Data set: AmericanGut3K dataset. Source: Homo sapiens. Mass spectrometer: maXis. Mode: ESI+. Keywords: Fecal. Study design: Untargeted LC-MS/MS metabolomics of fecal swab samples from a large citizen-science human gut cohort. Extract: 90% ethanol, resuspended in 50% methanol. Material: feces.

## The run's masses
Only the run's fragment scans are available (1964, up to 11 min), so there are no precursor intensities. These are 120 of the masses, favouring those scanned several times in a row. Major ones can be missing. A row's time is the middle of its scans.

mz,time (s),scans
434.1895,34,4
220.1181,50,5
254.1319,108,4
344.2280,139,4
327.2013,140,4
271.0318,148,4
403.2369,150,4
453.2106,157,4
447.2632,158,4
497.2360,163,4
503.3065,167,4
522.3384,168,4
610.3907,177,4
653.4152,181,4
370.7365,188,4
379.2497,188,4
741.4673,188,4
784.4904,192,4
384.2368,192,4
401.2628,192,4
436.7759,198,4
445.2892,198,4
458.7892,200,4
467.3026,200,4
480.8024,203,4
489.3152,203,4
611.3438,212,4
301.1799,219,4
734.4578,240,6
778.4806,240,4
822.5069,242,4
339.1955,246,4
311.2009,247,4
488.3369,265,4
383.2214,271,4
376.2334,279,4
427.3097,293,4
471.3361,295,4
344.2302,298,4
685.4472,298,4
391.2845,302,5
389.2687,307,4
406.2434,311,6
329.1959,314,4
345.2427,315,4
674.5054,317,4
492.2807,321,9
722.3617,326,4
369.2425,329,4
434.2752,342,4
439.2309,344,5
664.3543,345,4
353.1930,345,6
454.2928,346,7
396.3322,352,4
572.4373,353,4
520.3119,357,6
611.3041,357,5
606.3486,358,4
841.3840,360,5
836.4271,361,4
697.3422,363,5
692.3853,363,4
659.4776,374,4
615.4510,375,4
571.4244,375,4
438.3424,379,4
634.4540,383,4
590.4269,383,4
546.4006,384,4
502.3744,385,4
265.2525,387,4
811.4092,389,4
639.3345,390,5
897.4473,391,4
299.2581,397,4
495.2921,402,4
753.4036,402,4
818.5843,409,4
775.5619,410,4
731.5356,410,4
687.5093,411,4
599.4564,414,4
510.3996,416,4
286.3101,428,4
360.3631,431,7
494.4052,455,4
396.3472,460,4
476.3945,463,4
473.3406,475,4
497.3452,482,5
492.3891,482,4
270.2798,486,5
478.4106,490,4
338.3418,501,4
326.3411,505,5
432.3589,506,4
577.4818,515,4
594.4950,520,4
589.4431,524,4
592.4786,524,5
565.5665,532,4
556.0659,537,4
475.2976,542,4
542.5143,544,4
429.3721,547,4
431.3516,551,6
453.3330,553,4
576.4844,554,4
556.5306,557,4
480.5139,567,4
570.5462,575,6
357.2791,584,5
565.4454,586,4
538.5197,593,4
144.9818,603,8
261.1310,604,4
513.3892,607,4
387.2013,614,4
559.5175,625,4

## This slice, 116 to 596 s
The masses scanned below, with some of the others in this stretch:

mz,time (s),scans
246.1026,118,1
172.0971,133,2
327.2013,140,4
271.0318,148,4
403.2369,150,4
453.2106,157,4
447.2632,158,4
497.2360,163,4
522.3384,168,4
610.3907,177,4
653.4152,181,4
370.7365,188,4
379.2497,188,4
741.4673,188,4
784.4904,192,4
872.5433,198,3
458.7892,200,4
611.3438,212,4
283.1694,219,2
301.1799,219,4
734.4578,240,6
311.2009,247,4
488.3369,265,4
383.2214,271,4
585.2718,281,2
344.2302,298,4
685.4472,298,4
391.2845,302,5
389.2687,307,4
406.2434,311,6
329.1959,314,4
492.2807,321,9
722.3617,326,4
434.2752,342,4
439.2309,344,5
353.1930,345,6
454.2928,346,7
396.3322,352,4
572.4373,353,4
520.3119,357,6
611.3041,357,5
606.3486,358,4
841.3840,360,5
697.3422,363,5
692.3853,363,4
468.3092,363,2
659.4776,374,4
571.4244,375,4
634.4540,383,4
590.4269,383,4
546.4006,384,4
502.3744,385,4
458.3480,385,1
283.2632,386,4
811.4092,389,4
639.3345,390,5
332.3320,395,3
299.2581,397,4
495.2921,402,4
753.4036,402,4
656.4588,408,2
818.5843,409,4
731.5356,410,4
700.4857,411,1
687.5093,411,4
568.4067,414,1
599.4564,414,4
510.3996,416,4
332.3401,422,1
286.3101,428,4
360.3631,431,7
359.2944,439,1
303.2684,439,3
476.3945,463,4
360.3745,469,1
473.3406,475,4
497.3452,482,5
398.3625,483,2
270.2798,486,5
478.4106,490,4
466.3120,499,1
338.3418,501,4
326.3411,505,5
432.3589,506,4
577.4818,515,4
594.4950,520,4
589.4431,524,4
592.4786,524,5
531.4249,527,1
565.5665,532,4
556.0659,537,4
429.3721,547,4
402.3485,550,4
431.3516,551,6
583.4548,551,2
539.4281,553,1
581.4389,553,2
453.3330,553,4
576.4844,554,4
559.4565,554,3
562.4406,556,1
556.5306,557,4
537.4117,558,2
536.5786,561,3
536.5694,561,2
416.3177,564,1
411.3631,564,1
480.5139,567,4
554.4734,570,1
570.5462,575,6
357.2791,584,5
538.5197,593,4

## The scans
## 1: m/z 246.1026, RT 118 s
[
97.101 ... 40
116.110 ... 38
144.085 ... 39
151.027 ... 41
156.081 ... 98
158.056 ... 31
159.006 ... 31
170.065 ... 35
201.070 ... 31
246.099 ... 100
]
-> Fragments with one fitting formula: 156.081 C11H10N+.

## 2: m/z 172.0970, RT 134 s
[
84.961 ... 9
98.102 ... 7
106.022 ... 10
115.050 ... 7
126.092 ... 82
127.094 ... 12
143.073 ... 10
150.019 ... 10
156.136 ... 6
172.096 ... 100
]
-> C8H14NO3+; most likely C8H13NO3 as [M+H]+. No structure assigned.
Annotated peaks: 126.092 = C7H12NO+ loss of CH2O2; 172.096 = C8H14NO3+ (precursor)
Possible structures for C8H13NO3 [M+H]+ (probability): Levetiracetam acid, CCC(C(=O)O)N1CCCC1=O: 0.39; none of these: 0.61

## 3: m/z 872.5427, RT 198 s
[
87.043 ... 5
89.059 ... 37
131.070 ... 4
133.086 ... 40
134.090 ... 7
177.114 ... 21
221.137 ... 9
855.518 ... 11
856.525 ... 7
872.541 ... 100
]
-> Ion formula C38H82NO20+; adduct and structure open.
Annotated peaks: 89.059 = C4H9O2+; 131.070 = C6H11O3+; 221.137 = C10H21O5+; 855.518 = C38H79O20+ loss of NH3; 872.541 = C38H82NO20+ (precursor)

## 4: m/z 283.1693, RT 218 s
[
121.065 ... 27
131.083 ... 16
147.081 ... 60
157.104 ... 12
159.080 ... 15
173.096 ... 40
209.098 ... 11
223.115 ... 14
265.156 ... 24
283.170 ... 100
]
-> Ion formula C19H23O2+; adduct and structure open.
Annotated peaks: 121.065 = C8H9O+; 147.081 = C10H11O+; 159.080 = C11H11O+; 173.096 = C12H13O+; 283.170 = C19H23O2+ (precursor)

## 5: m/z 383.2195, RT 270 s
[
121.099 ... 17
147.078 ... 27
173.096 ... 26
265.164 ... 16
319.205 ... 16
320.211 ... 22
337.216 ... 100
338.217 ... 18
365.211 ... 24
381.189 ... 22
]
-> Ion formula C24H31O4+; adduct and structure open. This scan alone may not settle the call.
Annotated peaks: 173.096 = C12H13O+; 319.205 = C23H27O+ loss of CH2O2 + H2O; 320.211 = C23H28O+•; 337.216 = C23H29O2+ loss of CH2O2; 365.211 = C24H29O3+ loss of H2O

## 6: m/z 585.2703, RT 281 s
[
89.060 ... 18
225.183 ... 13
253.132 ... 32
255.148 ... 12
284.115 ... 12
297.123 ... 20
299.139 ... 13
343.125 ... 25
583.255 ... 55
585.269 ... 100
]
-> Fragments with one fitting formula: 89.060 C4H9O2+.

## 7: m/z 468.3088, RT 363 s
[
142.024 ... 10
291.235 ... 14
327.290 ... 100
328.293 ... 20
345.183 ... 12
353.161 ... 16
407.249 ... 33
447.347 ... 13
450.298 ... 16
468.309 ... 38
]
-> Ion formula C22H47NO7P+; adduct and structure open.
Annotated peaks: 327.290 = C20H39O3+; 450.298 = C22H45NO6P+ loss of H2O; 468.309 = C22H47NO7P+ (precursor)

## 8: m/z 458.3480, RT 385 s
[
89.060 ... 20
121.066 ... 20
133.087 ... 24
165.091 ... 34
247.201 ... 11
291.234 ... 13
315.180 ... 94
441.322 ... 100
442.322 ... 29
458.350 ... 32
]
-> C25H48NO6+; most likely C25H44O6 as [M+NH4]+. No structure assigned.
Annotated peaks: 121.066 = C8H9O+; 165.091 = C10H13O2+; 315.180 = C16H27O6+; 441.322 = C25H45O6+ loss of NH3; 458.350 = C25H48NO6+ (precursor)
Possible structures for C25H44O6 [M+NH4]+ (probability): CCCCCCC(C)(C)c1ccc(OCCOCCOCCOCCOCCO)cc1: 0.50; CCCCCCCCCc1ccc(OCCOCCOCCOCCOCCO)cc1: 0.06; CCC(C)CCC(CC)c1ccc(OCCOCCOCCOCCOCCO)cc1: 0.04; CCCCCC(C)(CC)c1ccc(OCCOCCOCCOCCOCCO)cc1: 0.04; none of these: 0.36

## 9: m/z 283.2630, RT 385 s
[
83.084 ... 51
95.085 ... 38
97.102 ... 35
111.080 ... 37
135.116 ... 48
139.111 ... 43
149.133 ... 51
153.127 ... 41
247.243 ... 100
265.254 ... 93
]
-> Ion formula C18H35O2+; adduct and structure open.
Annotated peaks: 95.085 = C7H11+; 111.080 = C7H11O+; 135.116 = C10H15+; 139.111 = C9H15O+; 149.133 = C11H17+; 153.127 = C10H17O+; 247.243 = C18H31+ loss of 2 H2O

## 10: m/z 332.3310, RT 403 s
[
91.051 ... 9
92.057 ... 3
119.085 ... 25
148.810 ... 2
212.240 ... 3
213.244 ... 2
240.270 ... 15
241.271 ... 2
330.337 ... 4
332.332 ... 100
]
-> Fragments with one fitting formula: 119.085 C9H11+.

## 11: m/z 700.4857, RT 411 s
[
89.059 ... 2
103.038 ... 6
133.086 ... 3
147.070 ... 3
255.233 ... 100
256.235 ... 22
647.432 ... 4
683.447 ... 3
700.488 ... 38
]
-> C34H70NO13+; most likely C34H66O13 as [M+NH4]+. No structure assigned.
Annotated peaks: 103.038 = C4H7O3+; 255.233 = C16H31O2+; 700.488 = C34H70NO13+ (precursor)
Possible structures for C34H66O13 [M+NH4]+ (probability): CCCCCCCCCCCCCC(=O)OCCOCCOCCOCCOCCOCCOCCOCCOCCOCC(=O)O (in silico): 0.22; none of these: 0.78

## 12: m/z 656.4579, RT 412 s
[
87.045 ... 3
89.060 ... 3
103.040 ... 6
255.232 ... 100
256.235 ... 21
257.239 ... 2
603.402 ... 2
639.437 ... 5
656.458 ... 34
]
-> C32H66NO12+; most likely C32H62O12 as [M+NH4]+. No structure assigned.
Annotated peaks: 103.040 = C4H7O3+; 255.232 = C16H31O2+; 656.458 = C32H66NO12+ (precursor)
Possible structures for C32H62O12 [M+NH4]+ (probability): CCCCCCCCCCCCCC(=O)OCCOCCOCCOCCOCCOCCOCCOCCOCC(=O)O (in silico): 0.19; none of these: 0.81

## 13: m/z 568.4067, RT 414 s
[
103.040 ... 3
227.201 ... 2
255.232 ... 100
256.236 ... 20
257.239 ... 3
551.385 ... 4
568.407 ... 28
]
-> C28H58NO10+; most likely C28H54O10 as [M+NH4]+. No structure assigned.
Annotated peaks: 255.232 = C16H31O2+; 568.407 = C28H58NO10+ (precursor)
Possible structures for C28H54O10 [M+NH4]+ (probability): CCCCCCCCCCCCCC(=O)OCCOCCOCCOCCOCCOCCOCC(=O)O (in silico): 0.19; CCCCCCCCCCCCCC(=O)OCCOCC(OCCO)C1OCC(OCCO)C1OCCO (in silico): 0.04; none of these: 0.77

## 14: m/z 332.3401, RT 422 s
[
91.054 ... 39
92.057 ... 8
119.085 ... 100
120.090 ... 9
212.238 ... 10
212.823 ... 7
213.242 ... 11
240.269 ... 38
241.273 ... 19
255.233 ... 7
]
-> Fragments with one fitting formula: 119.085 C9H11+, 91.054 C7H7+.

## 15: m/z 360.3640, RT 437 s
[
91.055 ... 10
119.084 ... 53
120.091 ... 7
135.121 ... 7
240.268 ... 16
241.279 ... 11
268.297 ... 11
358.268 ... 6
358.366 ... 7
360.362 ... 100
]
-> Tentative composition C25H46N+.

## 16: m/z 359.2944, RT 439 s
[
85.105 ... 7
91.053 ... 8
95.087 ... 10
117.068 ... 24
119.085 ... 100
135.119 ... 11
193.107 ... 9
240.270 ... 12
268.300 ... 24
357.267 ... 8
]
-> Ion formula C24H39O2+; adduct and structure open.
Annotated peaks: 91.053 = C7H7+; 119.085 = C9H11+

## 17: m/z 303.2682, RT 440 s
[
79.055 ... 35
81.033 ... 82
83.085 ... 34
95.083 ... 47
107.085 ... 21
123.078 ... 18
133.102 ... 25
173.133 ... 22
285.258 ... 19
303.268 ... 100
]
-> Ion formula C21H35O+; adduct and structure open.
Annotated peaks: 79.055 = C6H7+; 81.033 = C5H5O+; 83.085 = C6H11+; 107.085 = C8H11+; 173.133 = C13H17+; 285.258 = C21H33+ loss of H2O; 303.268 = C21H35O+ (precursor)

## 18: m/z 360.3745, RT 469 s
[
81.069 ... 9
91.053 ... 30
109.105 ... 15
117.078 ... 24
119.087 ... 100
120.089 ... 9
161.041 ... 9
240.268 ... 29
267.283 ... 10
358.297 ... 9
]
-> Fragments with one fitting formula: 81.069 C6H9+.

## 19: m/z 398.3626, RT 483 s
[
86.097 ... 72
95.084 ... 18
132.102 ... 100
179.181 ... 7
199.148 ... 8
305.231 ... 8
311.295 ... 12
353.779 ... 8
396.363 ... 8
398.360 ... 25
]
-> C24H48NO3+; most likely C24H47NO3 as [M+H]+. No structure assigned. Class: Carboxylic acids and derivatives.
Annotated peaks: 86.097 = C5H12N+; 95.084 = C7H11+; 132.102 = C6H14NO2+; 199.148 = C15H19+; 311.295 = C20H39O2+ loss of C4H9NO; 398.360 = C24H48NO3+ (precursor)
Possible structures for C24H47NO3 [M+H]+ (probability): 4-methyl-2-(octadecanoylamino)pentanoic acid, CCCCCCCCCCCCCCCCCC(=O)NC(CC(C)C)C(=O)O: 0.35; 3-methyl-2-(octadecanoylamino)pentanoic acid, CCCCCCCCCCCCCCCCCC(=O)NC(C(=O)O)C(C)CC: 0.05; none of these: 0.60

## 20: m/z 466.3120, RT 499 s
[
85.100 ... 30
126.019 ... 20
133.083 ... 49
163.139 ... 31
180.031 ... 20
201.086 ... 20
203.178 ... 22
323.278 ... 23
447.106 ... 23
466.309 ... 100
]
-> Fragments with one fitting formula: 126.019 C5H4NO3+.

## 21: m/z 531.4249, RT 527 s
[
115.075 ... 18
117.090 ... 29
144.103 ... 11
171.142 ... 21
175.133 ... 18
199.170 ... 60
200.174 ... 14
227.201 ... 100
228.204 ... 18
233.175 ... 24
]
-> Ion formula C30H59O7+; adduct and structure open.
Annotated peaks: 115.075 = C6H11O2+; 175.133 = C9H19O3+; 199.170 = C12H23O2+; 227.201 = C14H27O2+; 233.175 = C12H25O4+

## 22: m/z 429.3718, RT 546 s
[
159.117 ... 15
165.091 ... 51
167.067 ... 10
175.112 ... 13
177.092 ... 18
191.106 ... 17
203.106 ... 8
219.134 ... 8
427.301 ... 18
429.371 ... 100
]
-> Ion formula C29H49O2+; adduct and structure open.
Annotated peaks: 159.117 = C12H15+; 165.091 = C10H13O2+; 175.112 = C12H15O+; 177.092 = C11H13O2+; 191.106 = C12H15O2+; 203.106 = C13H15O2+; 429.371 = C29H49O2+ (precursor)

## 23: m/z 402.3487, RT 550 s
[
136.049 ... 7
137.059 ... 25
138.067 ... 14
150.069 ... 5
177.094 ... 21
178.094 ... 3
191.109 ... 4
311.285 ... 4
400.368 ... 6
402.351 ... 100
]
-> Losses from the precursor: C3H9NO2 to 311.285.

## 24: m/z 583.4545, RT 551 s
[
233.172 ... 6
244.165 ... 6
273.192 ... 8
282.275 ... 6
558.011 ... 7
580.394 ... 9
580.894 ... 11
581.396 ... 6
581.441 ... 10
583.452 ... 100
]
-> Unknown.

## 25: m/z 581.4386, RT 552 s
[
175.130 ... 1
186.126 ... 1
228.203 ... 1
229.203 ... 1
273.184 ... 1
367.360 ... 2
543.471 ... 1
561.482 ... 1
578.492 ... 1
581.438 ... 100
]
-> Tentative composition C32H62NaO7+. This scan alone may not settle the call.

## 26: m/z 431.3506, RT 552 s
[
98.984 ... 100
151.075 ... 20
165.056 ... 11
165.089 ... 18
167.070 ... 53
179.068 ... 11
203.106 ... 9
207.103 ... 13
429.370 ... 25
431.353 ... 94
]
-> Tentative composition C28H47O3+. This scan alone may not settle the call.

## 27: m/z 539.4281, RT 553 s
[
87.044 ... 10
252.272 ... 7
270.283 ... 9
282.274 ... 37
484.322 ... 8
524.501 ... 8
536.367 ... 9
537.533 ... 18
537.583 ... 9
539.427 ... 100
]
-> Tentative composition C30H60NaO6+. Another ion of the same compound would help confirm this.

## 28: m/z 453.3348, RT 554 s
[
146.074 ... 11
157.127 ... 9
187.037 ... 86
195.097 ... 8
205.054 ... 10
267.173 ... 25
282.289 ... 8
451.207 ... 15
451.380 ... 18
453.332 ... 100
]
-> Tentative composition C30H45O3+. This scan alone may not settle the call.

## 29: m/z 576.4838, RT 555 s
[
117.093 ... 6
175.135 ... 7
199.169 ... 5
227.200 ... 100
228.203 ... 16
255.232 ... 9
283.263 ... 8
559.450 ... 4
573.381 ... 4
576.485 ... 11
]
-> Tentatively CCCCCCCCCCCC(=O)OCCOCCOCCOCCOC(=O)CCCCCCCCCCC or a related isomer (C32H62O7, [M+NH4]+).
Annotated peaks: 199.169 = C12H23O2+; 227.200 = C14H27O2+; 255.232 = C16H31O2+; 283.263 = C18H35O2+; 576.485 = C32H66NO7+ (precursor)

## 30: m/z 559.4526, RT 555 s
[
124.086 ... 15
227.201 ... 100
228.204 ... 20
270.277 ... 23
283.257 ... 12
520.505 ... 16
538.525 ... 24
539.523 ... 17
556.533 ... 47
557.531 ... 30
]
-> Elutes with scan 29, and together they fit one molecule, C32H62O7, as [M+NH4]+ there and [M+H]+ here. The ion is then C32H63O7+.

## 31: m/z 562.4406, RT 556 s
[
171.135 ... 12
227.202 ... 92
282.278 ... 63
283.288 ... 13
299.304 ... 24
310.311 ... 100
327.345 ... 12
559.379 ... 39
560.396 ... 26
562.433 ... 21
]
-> Tentative composition C32H61NNaO5+. Another ion of the same compound would help confirm this.

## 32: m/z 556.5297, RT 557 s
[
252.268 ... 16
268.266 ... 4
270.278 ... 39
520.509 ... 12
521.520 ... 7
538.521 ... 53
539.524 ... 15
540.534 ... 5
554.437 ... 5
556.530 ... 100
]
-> C34H70NO4+; most likely C34H69NO4 as [M+H]+. No structure assigned.
Annotated peaks: 252.268 = C17H34N+; 270.278 = C17H36NO+; 520.509 = C34H66NO2+ loss of 2 H2O; 538.521 = C34H68NO3+ loss of H2O; 556.530 = C34H70NO4+ (precursor)

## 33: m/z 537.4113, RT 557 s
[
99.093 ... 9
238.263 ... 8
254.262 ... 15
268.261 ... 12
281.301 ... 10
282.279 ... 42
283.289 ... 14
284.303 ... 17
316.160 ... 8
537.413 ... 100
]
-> Tentative composition C30H58NaO6+. Another ion of the same compound would help confirm this.

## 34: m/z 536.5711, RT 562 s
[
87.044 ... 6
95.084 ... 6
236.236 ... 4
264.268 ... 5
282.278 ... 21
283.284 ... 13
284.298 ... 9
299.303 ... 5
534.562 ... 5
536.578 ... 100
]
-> Fragments with one fitting formula: 87.044 C4H7O2+.

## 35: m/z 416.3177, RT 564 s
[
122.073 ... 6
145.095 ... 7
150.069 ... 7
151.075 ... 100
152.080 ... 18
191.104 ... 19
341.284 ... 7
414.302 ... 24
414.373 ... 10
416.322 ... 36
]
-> Tentative composition C26H42NO3+. This scan alone may not settle the call.
Annotated peaks: 151.075 = C9H11O2+; 341.284 = C24H37O+ loss of C2H5NO2

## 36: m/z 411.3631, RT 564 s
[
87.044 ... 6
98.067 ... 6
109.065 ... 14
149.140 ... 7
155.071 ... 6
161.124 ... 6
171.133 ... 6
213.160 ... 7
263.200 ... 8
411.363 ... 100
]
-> Tentative composition C29H47O+. This scan alone may not settle the call.

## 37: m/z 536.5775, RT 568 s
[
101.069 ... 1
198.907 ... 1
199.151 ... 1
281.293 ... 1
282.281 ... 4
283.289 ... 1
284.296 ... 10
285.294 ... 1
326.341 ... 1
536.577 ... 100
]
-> Tentatively N-octadecyloctadecanamide, CCCCCCCCCCCCCCCCCCNC(=O)CCCCCCCCCCCCCCCCC or a related isomer (C36H73NO, [M+H]+).
Annotated peaks: 284.296 = C18H38NO+; 326.341 = C21H44NO+; 536.577 = C36H74NO+ (precursor)

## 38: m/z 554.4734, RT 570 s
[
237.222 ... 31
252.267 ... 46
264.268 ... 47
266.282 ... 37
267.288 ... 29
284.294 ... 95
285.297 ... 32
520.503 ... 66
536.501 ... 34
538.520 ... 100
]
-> Unknown.

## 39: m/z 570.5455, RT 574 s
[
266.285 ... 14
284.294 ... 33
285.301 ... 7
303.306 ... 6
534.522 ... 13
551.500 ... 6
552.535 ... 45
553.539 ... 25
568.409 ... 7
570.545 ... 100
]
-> [M+H]+ of Cer 35:0;O3, C35H71NO4.
Annotated peaks: 284.294 = C18H38NO+; 534.522 = C35H68NO2+ loss of 2 H2O; 552.535 = C35H70NO3+ loss of H2O; 570.545 = C35H72NO4+ (precursor)

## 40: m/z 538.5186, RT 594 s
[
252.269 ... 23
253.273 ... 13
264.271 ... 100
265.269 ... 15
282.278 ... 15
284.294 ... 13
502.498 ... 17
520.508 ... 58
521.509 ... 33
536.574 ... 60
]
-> Fragments are those of a ceramide. Mass fits Cer 18:1;O2/16:0, C34H67NO3, as [M+H]+.
Annotated peaks: 252.269 = C17H34N+; 282.278 = C18H36NO+; 284.294 = C18H38NO+; 502.498 = C34H64NO+ loss of 2 H2O; 520.508 = C34H66NO2+ loss of H2O

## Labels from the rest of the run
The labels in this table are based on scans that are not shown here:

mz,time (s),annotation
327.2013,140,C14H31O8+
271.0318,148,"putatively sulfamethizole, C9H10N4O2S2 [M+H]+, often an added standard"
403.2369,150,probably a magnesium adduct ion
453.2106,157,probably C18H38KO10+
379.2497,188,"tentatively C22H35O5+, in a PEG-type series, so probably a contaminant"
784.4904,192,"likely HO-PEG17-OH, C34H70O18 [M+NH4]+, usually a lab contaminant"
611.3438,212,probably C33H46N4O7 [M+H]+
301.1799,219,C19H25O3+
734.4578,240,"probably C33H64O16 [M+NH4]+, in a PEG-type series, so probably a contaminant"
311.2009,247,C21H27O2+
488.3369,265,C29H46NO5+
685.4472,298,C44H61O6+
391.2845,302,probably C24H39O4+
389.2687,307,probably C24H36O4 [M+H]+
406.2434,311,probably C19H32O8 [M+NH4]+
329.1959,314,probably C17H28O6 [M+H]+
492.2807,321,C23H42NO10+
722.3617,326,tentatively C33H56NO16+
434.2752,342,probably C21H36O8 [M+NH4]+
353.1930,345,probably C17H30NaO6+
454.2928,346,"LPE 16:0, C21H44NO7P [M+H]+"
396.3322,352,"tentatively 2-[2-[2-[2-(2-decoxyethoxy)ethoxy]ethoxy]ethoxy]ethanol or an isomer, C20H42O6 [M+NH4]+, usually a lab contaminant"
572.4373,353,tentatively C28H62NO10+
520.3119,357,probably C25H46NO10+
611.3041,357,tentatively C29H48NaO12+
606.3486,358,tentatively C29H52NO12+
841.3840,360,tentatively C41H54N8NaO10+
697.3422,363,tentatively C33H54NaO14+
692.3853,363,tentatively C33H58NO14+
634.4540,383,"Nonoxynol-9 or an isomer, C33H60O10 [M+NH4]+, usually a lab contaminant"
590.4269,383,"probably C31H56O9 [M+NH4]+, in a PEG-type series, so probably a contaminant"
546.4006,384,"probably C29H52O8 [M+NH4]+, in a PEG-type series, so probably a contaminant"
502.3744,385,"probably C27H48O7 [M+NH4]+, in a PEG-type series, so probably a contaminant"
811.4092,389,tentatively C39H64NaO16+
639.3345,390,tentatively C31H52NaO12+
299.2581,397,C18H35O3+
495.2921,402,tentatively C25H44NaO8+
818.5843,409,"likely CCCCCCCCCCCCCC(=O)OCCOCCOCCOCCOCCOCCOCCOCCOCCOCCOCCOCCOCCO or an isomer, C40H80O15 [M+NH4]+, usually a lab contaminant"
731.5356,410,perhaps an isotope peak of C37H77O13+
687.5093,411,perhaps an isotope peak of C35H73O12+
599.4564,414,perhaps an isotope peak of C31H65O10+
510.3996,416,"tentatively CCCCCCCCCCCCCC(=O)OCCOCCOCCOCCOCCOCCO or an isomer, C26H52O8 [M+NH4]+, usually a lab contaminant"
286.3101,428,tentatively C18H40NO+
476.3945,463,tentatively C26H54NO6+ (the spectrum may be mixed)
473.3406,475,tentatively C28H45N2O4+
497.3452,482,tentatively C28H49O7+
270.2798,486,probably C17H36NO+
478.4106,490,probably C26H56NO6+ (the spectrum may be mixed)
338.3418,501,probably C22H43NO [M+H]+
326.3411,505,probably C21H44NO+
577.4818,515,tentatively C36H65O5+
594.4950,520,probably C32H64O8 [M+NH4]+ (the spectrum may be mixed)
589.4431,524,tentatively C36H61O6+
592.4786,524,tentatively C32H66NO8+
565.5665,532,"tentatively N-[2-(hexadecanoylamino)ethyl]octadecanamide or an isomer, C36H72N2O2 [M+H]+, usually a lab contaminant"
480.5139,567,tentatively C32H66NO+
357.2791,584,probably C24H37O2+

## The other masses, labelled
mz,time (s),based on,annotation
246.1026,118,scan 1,not assigned
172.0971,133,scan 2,probably C8H13NO3 [M+H]+
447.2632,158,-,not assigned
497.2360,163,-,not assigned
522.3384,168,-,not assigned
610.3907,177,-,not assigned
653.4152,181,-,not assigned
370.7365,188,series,"probably a PEG-type polymer or detergent, in a series 44.026 Da apart in neutral mass"
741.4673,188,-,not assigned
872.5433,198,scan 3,"C38H82NO20+, in a PEG-type series, so probably a contaminant"
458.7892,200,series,"probably a PEG-type polymer or detergent, in a series 44.026 Da apart in neutral mass"
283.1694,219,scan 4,C19H23O2+
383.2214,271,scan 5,probably C24H31O4+
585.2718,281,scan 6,not assigned
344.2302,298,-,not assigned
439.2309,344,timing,probably [M+Na]+ of the molecule that gives 434.2752 (C21H36O8)
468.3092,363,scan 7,C22H47NO7P+
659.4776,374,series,"probably a PEG-type polymer or detergent, in a series 44.026 Da apart in neutral mass"
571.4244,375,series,"probably a PEG-type polymer or detergent, in a series 44.026 Da apart in neutral mass"
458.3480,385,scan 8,"probably C25H44O6 [M+NH4]+, in a PEG-type series, so probably a contaminant"
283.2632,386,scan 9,C18H35O2+
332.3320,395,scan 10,not assigned
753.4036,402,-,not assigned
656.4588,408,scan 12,probably C32H62O12 [M+NH4]+
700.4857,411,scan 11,probably C34H66O13 [M+NH4]+
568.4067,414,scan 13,probably C28H54O10 [M+NH4]+
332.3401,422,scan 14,not assigned
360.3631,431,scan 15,tentatively C25H46N+
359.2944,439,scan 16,C24H39O2+
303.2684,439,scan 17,C21H35O+
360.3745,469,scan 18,not assigned
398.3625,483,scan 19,probably C24H47NO3 [M+H]+
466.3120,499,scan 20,not assigned
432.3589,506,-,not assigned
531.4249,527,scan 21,C30H59O7+
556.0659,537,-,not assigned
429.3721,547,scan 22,C29H49O2+
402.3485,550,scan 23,not assigned
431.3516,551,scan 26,tentatively C28H47O3+
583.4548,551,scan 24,not assigned
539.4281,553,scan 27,tentatively C30H60NaO6+
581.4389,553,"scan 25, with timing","probably [M+Na]+ of the molecule that gives 576.4844 (C32H62O7), usually a lab contaminant"
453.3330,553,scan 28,tentatively C30H45O3+
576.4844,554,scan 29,"tentatively CCCCCCCCCCCC(=O)OCCOCCOCCOCCOC(=O)CCCCCCCCCCC or an isomer, C32H62O7 [M+NH4]+, usually a lab contaminant"
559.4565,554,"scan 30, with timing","probably [M+H]+ of the molecule that gives 576.4844 (C32H62O7), usually a lab contaminant"
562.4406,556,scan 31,tentatively C32H61NNaO5+
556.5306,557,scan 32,probably C34H69NO4 [M+H]+
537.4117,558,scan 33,tentatively C30H58NaO6+
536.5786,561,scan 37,"tentatively N-octadecyloctadecanamide or an isomer, C36H73NO [M+H]+, usually a lab contaminant"
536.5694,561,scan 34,not assigned
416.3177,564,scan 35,tentatively C26H42NO3+
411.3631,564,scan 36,tentatively C29H47O+
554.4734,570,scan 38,not assigned
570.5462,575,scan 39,"Cer 35:0;O3, C35H71NO4 [M+H]+"
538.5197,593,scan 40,"Cer 18:1;O2/16:0, C34H67NO3 [M+H]+"

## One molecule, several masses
- At 342 s, 2 masses probably come from one molecule, C21H36O8: 434.2752 [M+NH4]+ and 439.2309 [M+Na]+.
- At 554 s, 3 masses probably come from one molecule, tentatively CCCCCCCCCCCC(=O)OCCOCCOCCOCCOC(=O)CCCCCCCCCCC or an isomer (C32H62O7), usually a lab contaminant: 576.4844 [M+NH4]+, 559.4565 [M+H]+ and 581.4389 [M+Na]+.